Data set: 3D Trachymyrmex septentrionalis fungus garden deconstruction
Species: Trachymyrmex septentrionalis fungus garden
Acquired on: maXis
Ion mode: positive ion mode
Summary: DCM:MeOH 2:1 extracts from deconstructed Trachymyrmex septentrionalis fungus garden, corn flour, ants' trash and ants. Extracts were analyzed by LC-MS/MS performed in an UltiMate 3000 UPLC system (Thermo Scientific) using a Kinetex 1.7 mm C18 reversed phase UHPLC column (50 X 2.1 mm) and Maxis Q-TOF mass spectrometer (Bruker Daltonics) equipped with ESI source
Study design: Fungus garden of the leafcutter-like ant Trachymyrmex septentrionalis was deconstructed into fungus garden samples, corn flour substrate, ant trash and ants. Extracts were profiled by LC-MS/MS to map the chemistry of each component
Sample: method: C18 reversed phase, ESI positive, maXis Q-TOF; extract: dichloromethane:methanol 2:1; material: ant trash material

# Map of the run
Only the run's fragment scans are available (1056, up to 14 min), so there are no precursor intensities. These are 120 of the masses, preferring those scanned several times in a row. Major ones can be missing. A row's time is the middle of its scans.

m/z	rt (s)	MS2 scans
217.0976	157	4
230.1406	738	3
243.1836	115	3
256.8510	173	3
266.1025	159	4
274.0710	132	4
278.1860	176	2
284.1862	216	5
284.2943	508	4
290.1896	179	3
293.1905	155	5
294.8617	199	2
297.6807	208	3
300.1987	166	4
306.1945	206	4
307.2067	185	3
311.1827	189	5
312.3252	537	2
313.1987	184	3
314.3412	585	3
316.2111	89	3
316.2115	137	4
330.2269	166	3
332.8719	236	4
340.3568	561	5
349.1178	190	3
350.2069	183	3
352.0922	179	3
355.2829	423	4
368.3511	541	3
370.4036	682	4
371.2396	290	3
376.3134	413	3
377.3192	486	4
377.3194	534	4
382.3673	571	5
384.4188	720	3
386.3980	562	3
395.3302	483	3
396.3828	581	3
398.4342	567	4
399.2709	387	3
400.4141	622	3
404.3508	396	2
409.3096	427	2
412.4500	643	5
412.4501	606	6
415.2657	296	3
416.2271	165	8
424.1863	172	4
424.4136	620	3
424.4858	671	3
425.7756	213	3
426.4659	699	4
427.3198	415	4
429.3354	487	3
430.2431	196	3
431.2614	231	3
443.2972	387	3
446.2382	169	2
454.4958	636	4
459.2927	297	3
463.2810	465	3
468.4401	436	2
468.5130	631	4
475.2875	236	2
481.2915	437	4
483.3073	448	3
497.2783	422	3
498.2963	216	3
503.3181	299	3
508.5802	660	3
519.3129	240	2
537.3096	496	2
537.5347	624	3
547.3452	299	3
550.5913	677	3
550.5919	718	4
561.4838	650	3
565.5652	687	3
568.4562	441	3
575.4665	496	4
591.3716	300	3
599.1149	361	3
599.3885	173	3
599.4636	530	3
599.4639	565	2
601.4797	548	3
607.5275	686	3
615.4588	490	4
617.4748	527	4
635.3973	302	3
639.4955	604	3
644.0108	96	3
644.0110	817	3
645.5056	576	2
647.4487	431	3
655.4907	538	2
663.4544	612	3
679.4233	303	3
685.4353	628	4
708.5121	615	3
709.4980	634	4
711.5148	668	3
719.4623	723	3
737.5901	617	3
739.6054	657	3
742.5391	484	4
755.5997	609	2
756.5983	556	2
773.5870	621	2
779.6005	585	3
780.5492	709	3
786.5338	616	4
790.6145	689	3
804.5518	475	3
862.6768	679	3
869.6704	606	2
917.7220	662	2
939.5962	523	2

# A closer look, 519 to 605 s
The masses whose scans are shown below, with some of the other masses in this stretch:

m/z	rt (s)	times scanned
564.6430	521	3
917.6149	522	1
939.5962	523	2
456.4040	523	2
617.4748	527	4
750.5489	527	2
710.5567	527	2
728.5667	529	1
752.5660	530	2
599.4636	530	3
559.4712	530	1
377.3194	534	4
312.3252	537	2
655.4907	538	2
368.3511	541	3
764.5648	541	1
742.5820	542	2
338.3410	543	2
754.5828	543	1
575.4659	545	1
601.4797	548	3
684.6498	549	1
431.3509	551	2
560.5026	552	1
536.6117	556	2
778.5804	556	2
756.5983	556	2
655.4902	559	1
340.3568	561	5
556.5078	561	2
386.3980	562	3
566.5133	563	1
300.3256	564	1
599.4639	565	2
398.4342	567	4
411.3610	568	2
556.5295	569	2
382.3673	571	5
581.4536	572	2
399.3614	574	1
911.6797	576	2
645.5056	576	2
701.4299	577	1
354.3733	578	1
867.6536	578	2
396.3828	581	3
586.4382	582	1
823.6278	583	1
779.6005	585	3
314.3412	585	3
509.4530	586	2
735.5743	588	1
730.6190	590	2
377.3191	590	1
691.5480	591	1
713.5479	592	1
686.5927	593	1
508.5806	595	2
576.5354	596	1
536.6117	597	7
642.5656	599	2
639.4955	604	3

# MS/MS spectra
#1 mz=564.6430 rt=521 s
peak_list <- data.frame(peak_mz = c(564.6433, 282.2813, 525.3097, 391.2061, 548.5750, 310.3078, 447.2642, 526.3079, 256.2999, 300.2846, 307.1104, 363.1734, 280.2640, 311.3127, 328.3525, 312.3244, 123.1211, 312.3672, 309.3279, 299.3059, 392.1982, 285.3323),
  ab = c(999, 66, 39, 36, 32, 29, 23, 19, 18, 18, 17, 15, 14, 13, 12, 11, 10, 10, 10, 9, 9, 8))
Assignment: Tentative composition C39H82N+.

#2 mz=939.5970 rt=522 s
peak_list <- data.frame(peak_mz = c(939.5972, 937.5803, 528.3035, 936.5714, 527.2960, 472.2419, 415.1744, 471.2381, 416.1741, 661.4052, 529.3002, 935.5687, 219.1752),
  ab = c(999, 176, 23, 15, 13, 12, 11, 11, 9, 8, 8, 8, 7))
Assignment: Tentative composition C56H84NaO10+. Another ion of the same compound would help confirm this.

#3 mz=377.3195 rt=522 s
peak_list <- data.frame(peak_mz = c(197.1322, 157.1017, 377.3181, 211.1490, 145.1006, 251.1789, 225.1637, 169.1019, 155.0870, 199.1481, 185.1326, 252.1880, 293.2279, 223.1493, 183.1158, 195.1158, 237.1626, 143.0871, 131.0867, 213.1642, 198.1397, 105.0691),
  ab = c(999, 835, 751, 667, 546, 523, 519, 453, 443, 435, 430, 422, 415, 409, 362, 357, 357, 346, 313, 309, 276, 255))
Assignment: Tentative formulas, best first: C28H41+, score 0.76. If C28H41+: peaks explained: 293.2279 C22H29+, 251.1789 C19H23+, 225.1637 C17H21+, 223.1493 C17H19+, 213.1642 C16H21+, 211.1490 C16H19+, 199.1481 C15H19+, 197.1322 C15H17+, 185.1326 C14H17+, 169.1019 C13H13+, 157.1017 C12H13+, 155.0870 C12H11+, 145.1006 C11H13+, 131.0867 C10H11+, 105.0691 C8H9+.

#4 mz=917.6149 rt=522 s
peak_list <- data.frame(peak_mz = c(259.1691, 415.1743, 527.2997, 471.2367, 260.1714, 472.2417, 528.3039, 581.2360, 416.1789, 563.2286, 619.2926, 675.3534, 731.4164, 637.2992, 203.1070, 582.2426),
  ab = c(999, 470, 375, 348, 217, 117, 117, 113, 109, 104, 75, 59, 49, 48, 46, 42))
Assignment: [M+H]+ of C56H84O10, probably CC(C)(C)c1cc(CCC(=O)OCC(CO)(COC(=O)CCc2cc(C(C)(C)C)c(O)c(C(C)(C)C)c2)COC(=O)CCc2cc(C(C)(C)C)c(O)c(C(C)(C)C)c2)cc(C(C)(C)C)c1O.
Candidates for C56H84O10 [M+H]+, with the chance of each: CC(C)(C)c1cc(CCC(=O)OCC(CO)(COC(=O)CCc2cc(C(C)(C)C)c(O)c(C(C)(C)C)c2)COC(=O)CCc2cc(C(C)(C)C)c(O)c(C(C)(C)C)c2)cc(C(C)(C)C)c1O, p=0.73; not listed, p=0.27
Peak assignments: m/z 203.1070 C13H15O2+; m/z 259.1691 C17H23O2+; m/z 415.1743 C23H27O7+; m/z 471.2367 C27H35O7+; m/z 527.2997 C31H43O7+; m/z 563.2286 C32H35O9+; m/z 581.2360 C32H37O10+; m/z 619.2926 C36H43O9+; m/z 637.2992 C36H45O10+; m/z 675.3534 C40H51O9+; m/z 731.4164 C44H59O9+

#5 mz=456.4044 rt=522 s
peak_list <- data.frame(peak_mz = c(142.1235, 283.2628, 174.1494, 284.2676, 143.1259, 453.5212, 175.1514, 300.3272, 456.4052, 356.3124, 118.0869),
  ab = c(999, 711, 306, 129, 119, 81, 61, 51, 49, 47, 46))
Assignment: Tentative composition C27H54NO4+.
Peak assignments: m/z 118.0869 C5H12NO2+; m/z 142.1235 C8H16NO+; m/z 174.1494 C9H20NO2+; m/z 283.2628 C18H35O2+; m/z 300.3272 C19H42NO+; m/z 456.4052 C27H54NO4+ precursor

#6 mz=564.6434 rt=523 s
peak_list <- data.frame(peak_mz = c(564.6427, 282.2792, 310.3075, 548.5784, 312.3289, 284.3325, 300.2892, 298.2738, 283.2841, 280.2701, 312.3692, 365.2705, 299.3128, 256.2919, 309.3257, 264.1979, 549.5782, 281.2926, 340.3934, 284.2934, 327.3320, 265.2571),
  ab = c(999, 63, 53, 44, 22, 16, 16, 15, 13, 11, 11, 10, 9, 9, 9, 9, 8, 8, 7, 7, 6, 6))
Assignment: Tentative composition C39H82N+.

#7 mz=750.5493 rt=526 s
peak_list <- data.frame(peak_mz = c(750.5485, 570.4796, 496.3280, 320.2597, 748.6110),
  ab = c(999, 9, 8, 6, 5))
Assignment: Likely the lipid HexCer 35:2;O3 (C41H77NO9, [M+Na]+). This scan alone may not settle the call.
Peak assignments: m/z 320.2597 C20H34NO2+; m/z 750.5485 C41H77NNaO9+ precursor

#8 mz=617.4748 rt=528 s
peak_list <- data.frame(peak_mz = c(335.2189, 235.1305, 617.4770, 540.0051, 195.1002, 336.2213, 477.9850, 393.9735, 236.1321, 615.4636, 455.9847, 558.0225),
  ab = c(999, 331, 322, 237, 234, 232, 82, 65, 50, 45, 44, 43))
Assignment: C36H66NaO6+; most likely C36H66O6 as [M+Na]+. No structure assigned. Likely class: Fatty Acyls.
Peak assignments: m/z 195.1002 C9H16NaO3+; m/z 235.1305 C12H20NaO3+; m/z 335.2189 C18H32NaO4+; m/z 617.4770 C36H66NaO6+ precursor

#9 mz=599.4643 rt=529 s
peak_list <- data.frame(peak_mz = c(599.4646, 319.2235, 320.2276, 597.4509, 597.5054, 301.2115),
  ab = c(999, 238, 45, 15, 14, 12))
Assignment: C36H64NaO5+; most likely C36H64O5 as [M+Na]+. No structure assigned.
Peak assignments: m/z 319.2235 C18H32NaO3+; m/z 599.4646 C36H64NaO5+ precursor

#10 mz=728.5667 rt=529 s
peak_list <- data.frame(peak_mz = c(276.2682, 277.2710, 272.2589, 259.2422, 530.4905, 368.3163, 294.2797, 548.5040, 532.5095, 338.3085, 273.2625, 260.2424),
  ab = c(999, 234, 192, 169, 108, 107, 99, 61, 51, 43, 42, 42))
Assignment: Comes out with scan 7, and together they fit one molecule, C41H77NO9, as [M+Na]+ there and [M+H]+ here. Lipid HexCer 35:2;O3 (C41H77NO9, [M+H]+); chains and positions are not fixed.
Peak assignments: m/z 259.2422 C19H31+; m/z 272.2589 C16H34NO2+; m/z 276.2682 C19H34N+; m/z 294.2797 C19H36NO+; m/z 338.3085 C21H40NO2+; m/z 368.3163 C22H42NO3+; m/z 532.5095 C35H66NO2+; m/z 548.5040 C35H66NO3+

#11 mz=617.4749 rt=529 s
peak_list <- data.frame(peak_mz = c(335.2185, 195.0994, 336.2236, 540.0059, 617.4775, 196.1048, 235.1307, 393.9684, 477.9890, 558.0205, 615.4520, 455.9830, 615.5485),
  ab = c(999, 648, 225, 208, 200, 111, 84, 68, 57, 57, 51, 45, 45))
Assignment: C36H66NaO6+; most likely C36H66O6 as [M+Na]+. No structure assigned. Likely class: Fatty Acyls.
Peak assignments: m/z 195.0994 C9H16NaO3+; m/z 235.1307 C12H20NaO3+; m/z 335.2185 C18H32NaO4+; m/z 617.4775 C36H66NaO6+ precursor

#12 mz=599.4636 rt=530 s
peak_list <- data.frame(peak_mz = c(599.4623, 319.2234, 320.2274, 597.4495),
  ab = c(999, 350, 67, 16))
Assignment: C36H64NaO5+; most likely C36H64O5 as [M+Na]+. No structure assigned.
Peak assignments: m/z 319.2234 C18H32NaO3+; m/z 599.4623 C36H64NaO5+ precursor

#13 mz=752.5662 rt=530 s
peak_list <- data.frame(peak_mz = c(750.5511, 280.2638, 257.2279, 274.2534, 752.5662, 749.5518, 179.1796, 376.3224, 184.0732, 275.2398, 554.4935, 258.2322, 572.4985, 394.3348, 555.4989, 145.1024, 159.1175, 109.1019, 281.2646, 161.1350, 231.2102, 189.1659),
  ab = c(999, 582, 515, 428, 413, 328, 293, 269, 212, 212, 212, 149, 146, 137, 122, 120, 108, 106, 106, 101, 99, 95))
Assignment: The ion is C43H78NO9+.
Peak assignments: m/z 109.1019 C8H13+; m/z 145.1024 C11H13+; m/z 159.1175 C12H15+; m/z 179.1796 C13H23+; m/z 231.2102 C17H27+; m/z 257.2279 C19H29+; m/z 274.2534 C19H32N+; m/z 280.2638 C18H34NO+; m/z 376.3224 C24H42NO2+; m/z 394.3348 C24H44NO3+; m/z 554.4935 C37H64NO2+; m/z 555.4989 C34H67O5+; m/z 572.4985 C41H64O+•; m/z 752.5662 C43H78NO9+ precursor

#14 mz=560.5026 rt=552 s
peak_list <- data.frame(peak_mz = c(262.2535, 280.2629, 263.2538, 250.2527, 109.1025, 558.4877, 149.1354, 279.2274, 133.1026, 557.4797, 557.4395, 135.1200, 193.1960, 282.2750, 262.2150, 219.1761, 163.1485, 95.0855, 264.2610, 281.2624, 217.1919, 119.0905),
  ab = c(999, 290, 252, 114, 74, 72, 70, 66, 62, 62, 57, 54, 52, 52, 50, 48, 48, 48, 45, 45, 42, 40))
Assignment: C36H66NO3+; most likely C36H65NO3 as [M+H]+. No structure assigned.
Peak assignments: m/z 95.0855 C7H11+; m/z 109.1025 C8H13+; m/z 133.1026 C10H13+; m/z 163.1485 C12H19+; m/z 193.1960 C14H25+; m/z 219.1761 C15H23O+; m/z 250.2527 C17H32N+; m/z 262.2535 C18H32N+; m/z 280.2629 C18H34NO+

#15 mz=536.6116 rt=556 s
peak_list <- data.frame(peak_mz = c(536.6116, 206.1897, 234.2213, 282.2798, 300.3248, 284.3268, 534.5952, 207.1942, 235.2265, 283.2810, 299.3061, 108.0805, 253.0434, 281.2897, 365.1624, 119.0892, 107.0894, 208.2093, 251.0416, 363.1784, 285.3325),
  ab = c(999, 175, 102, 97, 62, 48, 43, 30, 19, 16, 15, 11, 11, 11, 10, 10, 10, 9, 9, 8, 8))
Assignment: The ion is C37H78N+.

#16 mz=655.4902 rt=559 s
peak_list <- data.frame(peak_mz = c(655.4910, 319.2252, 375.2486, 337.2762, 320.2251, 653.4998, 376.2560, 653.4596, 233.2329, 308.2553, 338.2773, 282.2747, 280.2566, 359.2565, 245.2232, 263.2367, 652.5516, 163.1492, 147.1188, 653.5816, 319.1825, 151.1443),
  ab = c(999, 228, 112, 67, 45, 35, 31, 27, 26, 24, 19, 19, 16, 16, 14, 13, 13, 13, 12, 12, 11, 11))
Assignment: Tentative composition C39H68NaO6+.

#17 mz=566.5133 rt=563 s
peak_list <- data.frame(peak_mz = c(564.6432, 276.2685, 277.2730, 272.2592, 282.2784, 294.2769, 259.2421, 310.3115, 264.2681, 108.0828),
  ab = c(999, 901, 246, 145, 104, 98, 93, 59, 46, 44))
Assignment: Tentative composition C35H68NO4+.

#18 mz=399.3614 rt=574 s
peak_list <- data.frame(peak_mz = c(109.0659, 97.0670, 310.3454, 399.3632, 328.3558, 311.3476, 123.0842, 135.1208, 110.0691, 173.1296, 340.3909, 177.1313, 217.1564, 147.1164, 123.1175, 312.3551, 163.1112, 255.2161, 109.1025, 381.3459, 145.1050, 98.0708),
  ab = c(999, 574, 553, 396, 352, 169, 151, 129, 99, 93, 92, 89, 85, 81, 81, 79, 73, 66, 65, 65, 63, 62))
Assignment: C28H47O+; most likely C28H46O as [M+H]+. No structure assigned. Some main peaks are unassigned, so the spectrum may be mixed.

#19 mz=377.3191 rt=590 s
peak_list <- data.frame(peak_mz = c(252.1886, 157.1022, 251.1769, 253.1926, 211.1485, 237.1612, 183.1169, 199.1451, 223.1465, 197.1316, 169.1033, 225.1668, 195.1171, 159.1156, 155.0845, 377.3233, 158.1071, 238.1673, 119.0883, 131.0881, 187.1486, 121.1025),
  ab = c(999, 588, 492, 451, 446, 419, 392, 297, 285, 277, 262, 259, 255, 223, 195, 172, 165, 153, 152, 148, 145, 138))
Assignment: Low-mass fragments fit 157.1022 C12H13+, 121.1025 C9H13+.

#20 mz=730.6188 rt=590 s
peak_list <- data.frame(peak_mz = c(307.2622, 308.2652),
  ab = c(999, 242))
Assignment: Tentative composition C42H84NO8+.
Candidates for C42H80O8 [M+NH4]+, with the chance of each: CCCCCC=CCC=CCCCCCCCC(=O)OCCOCCOCCOCCOCCOCCOCCCCCCCCCCCC (in silico), p=0.21; not listed, p=0.79
Peak assignments: m/z 307.2622 C20H35O2+

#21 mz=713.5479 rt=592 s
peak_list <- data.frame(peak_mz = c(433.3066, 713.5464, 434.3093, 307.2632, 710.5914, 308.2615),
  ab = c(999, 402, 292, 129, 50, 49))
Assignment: Tentative composition C46H74NaO4+.
Peak assignments: m/z 433.3066 C28H42NaO2+; m/z 713.5464 C46H74NaO4+ precursor

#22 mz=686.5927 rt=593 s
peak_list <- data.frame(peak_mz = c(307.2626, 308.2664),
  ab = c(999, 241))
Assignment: Tentative composition C40H80NO7+.
Candidates for C40H76O7 [M+NH4]+, with the chance of each: CCCCCC=CCC=CCCCCCCCC(=O)OCCOCCOCCOCCOCCOCCCCCCCCCCCC (in silico), p=0.19; not listed, p=0.81
Peak assignments: m/z 307.2626 C20H35O2+

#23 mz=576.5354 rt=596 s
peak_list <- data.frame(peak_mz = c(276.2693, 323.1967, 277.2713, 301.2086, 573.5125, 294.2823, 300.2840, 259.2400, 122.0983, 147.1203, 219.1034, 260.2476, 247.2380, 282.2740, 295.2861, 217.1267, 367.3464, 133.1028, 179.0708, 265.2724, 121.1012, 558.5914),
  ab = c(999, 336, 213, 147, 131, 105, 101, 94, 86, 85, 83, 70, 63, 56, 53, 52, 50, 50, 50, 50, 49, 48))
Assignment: Likely the lipid Cer 37:3;O2 (C37H69NO3, [M+H]+).
Peak assignments: m/z 121.1012 C9H13+; m/z 179.0708 C10H11O3+; m/z 276.2693 C19H34N+; m/z 300.2840 C22H36+•

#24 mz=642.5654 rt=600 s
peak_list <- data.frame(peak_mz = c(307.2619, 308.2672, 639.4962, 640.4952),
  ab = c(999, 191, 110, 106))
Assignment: Tentative composition C38H76NO6+.
Candidates for C38H72O6 [M+NH4]+, with the chance of each: CCCCCC=CCC=CCCCCCCCC(=O)OCCOCCOCCOCCOCCCCCCCCCCCC (in silico), p=0.10; not listed, p=0.90
Peak assignments: m/z 307.2619 C20H35O2+

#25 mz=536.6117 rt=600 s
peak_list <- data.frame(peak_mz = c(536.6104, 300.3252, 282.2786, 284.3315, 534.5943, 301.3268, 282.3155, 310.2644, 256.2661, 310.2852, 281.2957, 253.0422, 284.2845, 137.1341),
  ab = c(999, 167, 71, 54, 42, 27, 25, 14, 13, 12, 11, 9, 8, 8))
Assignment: The ion is C37H78N+. This scan alone may not settle the call.

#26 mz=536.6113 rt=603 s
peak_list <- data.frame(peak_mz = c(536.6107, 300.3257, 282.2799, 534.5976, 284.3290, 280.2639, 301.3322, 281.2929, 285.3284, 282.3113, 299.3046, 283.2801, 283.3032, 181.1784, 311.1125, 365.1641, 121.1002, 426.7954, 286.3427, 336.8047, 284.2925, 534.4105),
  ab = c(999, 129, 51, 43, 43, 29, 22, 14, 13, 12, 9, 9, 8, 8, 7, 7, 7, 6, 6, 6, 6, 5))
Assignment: The ion is C37H78N+. This scan alone may not settle the call.

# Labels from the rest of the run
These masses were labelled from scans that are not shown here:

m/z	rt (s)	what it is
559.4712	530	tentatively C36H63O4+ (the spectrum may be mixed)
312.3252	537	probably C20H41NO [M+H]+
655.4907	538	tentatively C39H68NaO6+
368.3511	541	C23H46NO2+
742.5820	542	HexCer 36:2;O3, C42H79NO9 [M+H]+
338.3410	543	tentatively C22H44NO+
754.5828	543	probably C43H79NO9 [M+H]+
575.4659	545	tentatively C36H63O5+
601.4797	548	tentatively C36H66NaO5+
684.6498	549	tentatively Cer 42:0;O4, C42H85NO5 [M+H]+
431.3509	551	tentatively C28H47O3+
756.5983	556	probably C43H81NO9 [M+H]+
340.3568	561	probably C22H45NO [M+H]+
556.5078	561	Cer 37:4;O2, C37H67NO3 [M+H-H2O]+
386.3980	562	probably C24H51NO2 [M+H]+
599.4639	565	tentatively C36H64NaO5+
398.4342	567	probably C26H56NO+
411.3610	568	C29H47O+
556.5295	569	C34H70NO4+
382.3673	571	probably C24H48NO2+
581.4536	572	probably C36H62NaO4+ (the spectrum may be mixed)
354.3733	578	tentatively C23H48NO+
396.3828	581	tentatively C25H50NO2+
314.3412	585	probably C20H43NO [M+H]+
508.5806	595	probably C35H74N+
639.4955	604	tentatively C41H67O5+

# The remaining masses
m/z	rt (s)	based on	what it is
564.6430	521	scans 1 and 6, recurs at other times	tentatively C39H82N+ (perhaps background, or a peak's tail)
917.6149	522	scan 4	likely CC(C)(C)c1cc(CCC(=O)OCC(CO)(COC(=O)CCc2cc(C(C)(C)C)c(O)c(C(C)(C)C)c2)COC(=O)CCc2cc(C(C)(C)C)c(O)c(C(C)(C)C)c2)cc(C(C)(C)C)c1O, C56H84O10 [M+H]+, usually a lab contaminant
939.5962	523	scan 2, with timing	probably [M+Na]+ of the molecule that gives 917.6149 (C56H84O10), usually a lab contaminant
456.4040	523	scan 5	tentatively C27H54NO4+
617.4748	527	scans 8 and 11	probably C36H66O6 [M+Na]+
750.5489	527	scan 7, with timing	probably [M+Na]+ of the molecule that gives 728.5667 (HexCer 35:2;O3)
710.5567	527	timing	probably [M+H-H2O]+ of the molecule that gives 728.5667 (HexCer 35:2;O3)
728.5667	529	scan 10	HexCer 35:2;O3, C41H77NO9 [M+H]+
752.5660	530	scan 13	C43H78NO9+
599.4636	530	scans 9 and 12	probably C36H64O5 [M+Na]+
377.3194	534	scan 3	not assigned
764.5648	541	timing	probably [M+Na]+ of the molecule that gives 742.5820 (HexCer 36:2;O3)
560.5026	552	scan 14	probably C36H65NO3 [M+H]+
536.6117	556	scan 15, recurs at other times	probably C37H78N+ (perhaps background, or a peak's tail)
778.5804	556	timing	probably [M+Na]+ of the molecule that gives 756.5983 (C43H81NO9)
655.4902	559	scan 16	tentatively C39H68NaO6+
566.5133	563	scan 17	tentatively C35H68NO4+
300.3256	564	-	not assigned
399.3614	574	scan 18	probably C28H46O [M+H]+ (the spectrum may be mixed)
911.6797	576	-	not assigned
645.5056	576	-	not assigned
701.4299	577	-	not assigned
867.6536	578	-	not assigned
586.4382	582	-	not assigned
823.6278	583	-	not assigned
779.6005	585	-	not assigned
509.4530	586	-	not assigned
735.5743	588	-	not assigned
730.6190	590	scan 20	tentatively C42H84NO8+
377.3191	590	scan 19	not assigned
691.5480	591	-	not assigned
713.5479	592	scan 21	tentatively C46H74NaO4+
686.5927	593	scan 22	tentatively C40H80NO7+
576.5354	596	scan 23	likely Cer 37:3;O2, C37H69NO3 [M+H]+
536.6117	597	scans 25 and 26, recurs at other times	probably C37H78N+ (perhaps background, or a peak's tail)
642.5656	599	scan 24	tentatively C38H76NO6+

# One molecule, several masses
- At 522 s, 2 masses probably come from one molecule, likely CC(C)(C)c1cc(CCC(=O)OCC(CO)(COC(=O)CCc2cc(C(C)(C)C)c(O)c(C(C)(C)C)c2)COC(=O)CCc2cc(C(C)(C)C)c(O)c(C(C)(C)C)c2)cc(C(C)(C)C)c1O (C56H84O10), usually a lab contaminant: 917.6149 [M+H]+ and 939.5962 [M+Na]+.
- At 529 s, 3 masses probably come from one molecule, HexCer 35:2;O3 (C41H77NO9): 728.5667 [M+H]+, 750.5489 [M+Na]+ and 710.5567 [M+H-H2O]+.
- At 542 s, 2 masses probably come from one molecule, HexCer 36:2;O3 (C42H79NO9): 742.5820 [M+H]+ and 764.5648 [M+Na]+.
- At 556 s, 2 masses probably come from one molecule, C43H81NO9: 756.5983 [M+H]+ and 778.5804 [M+Na]+.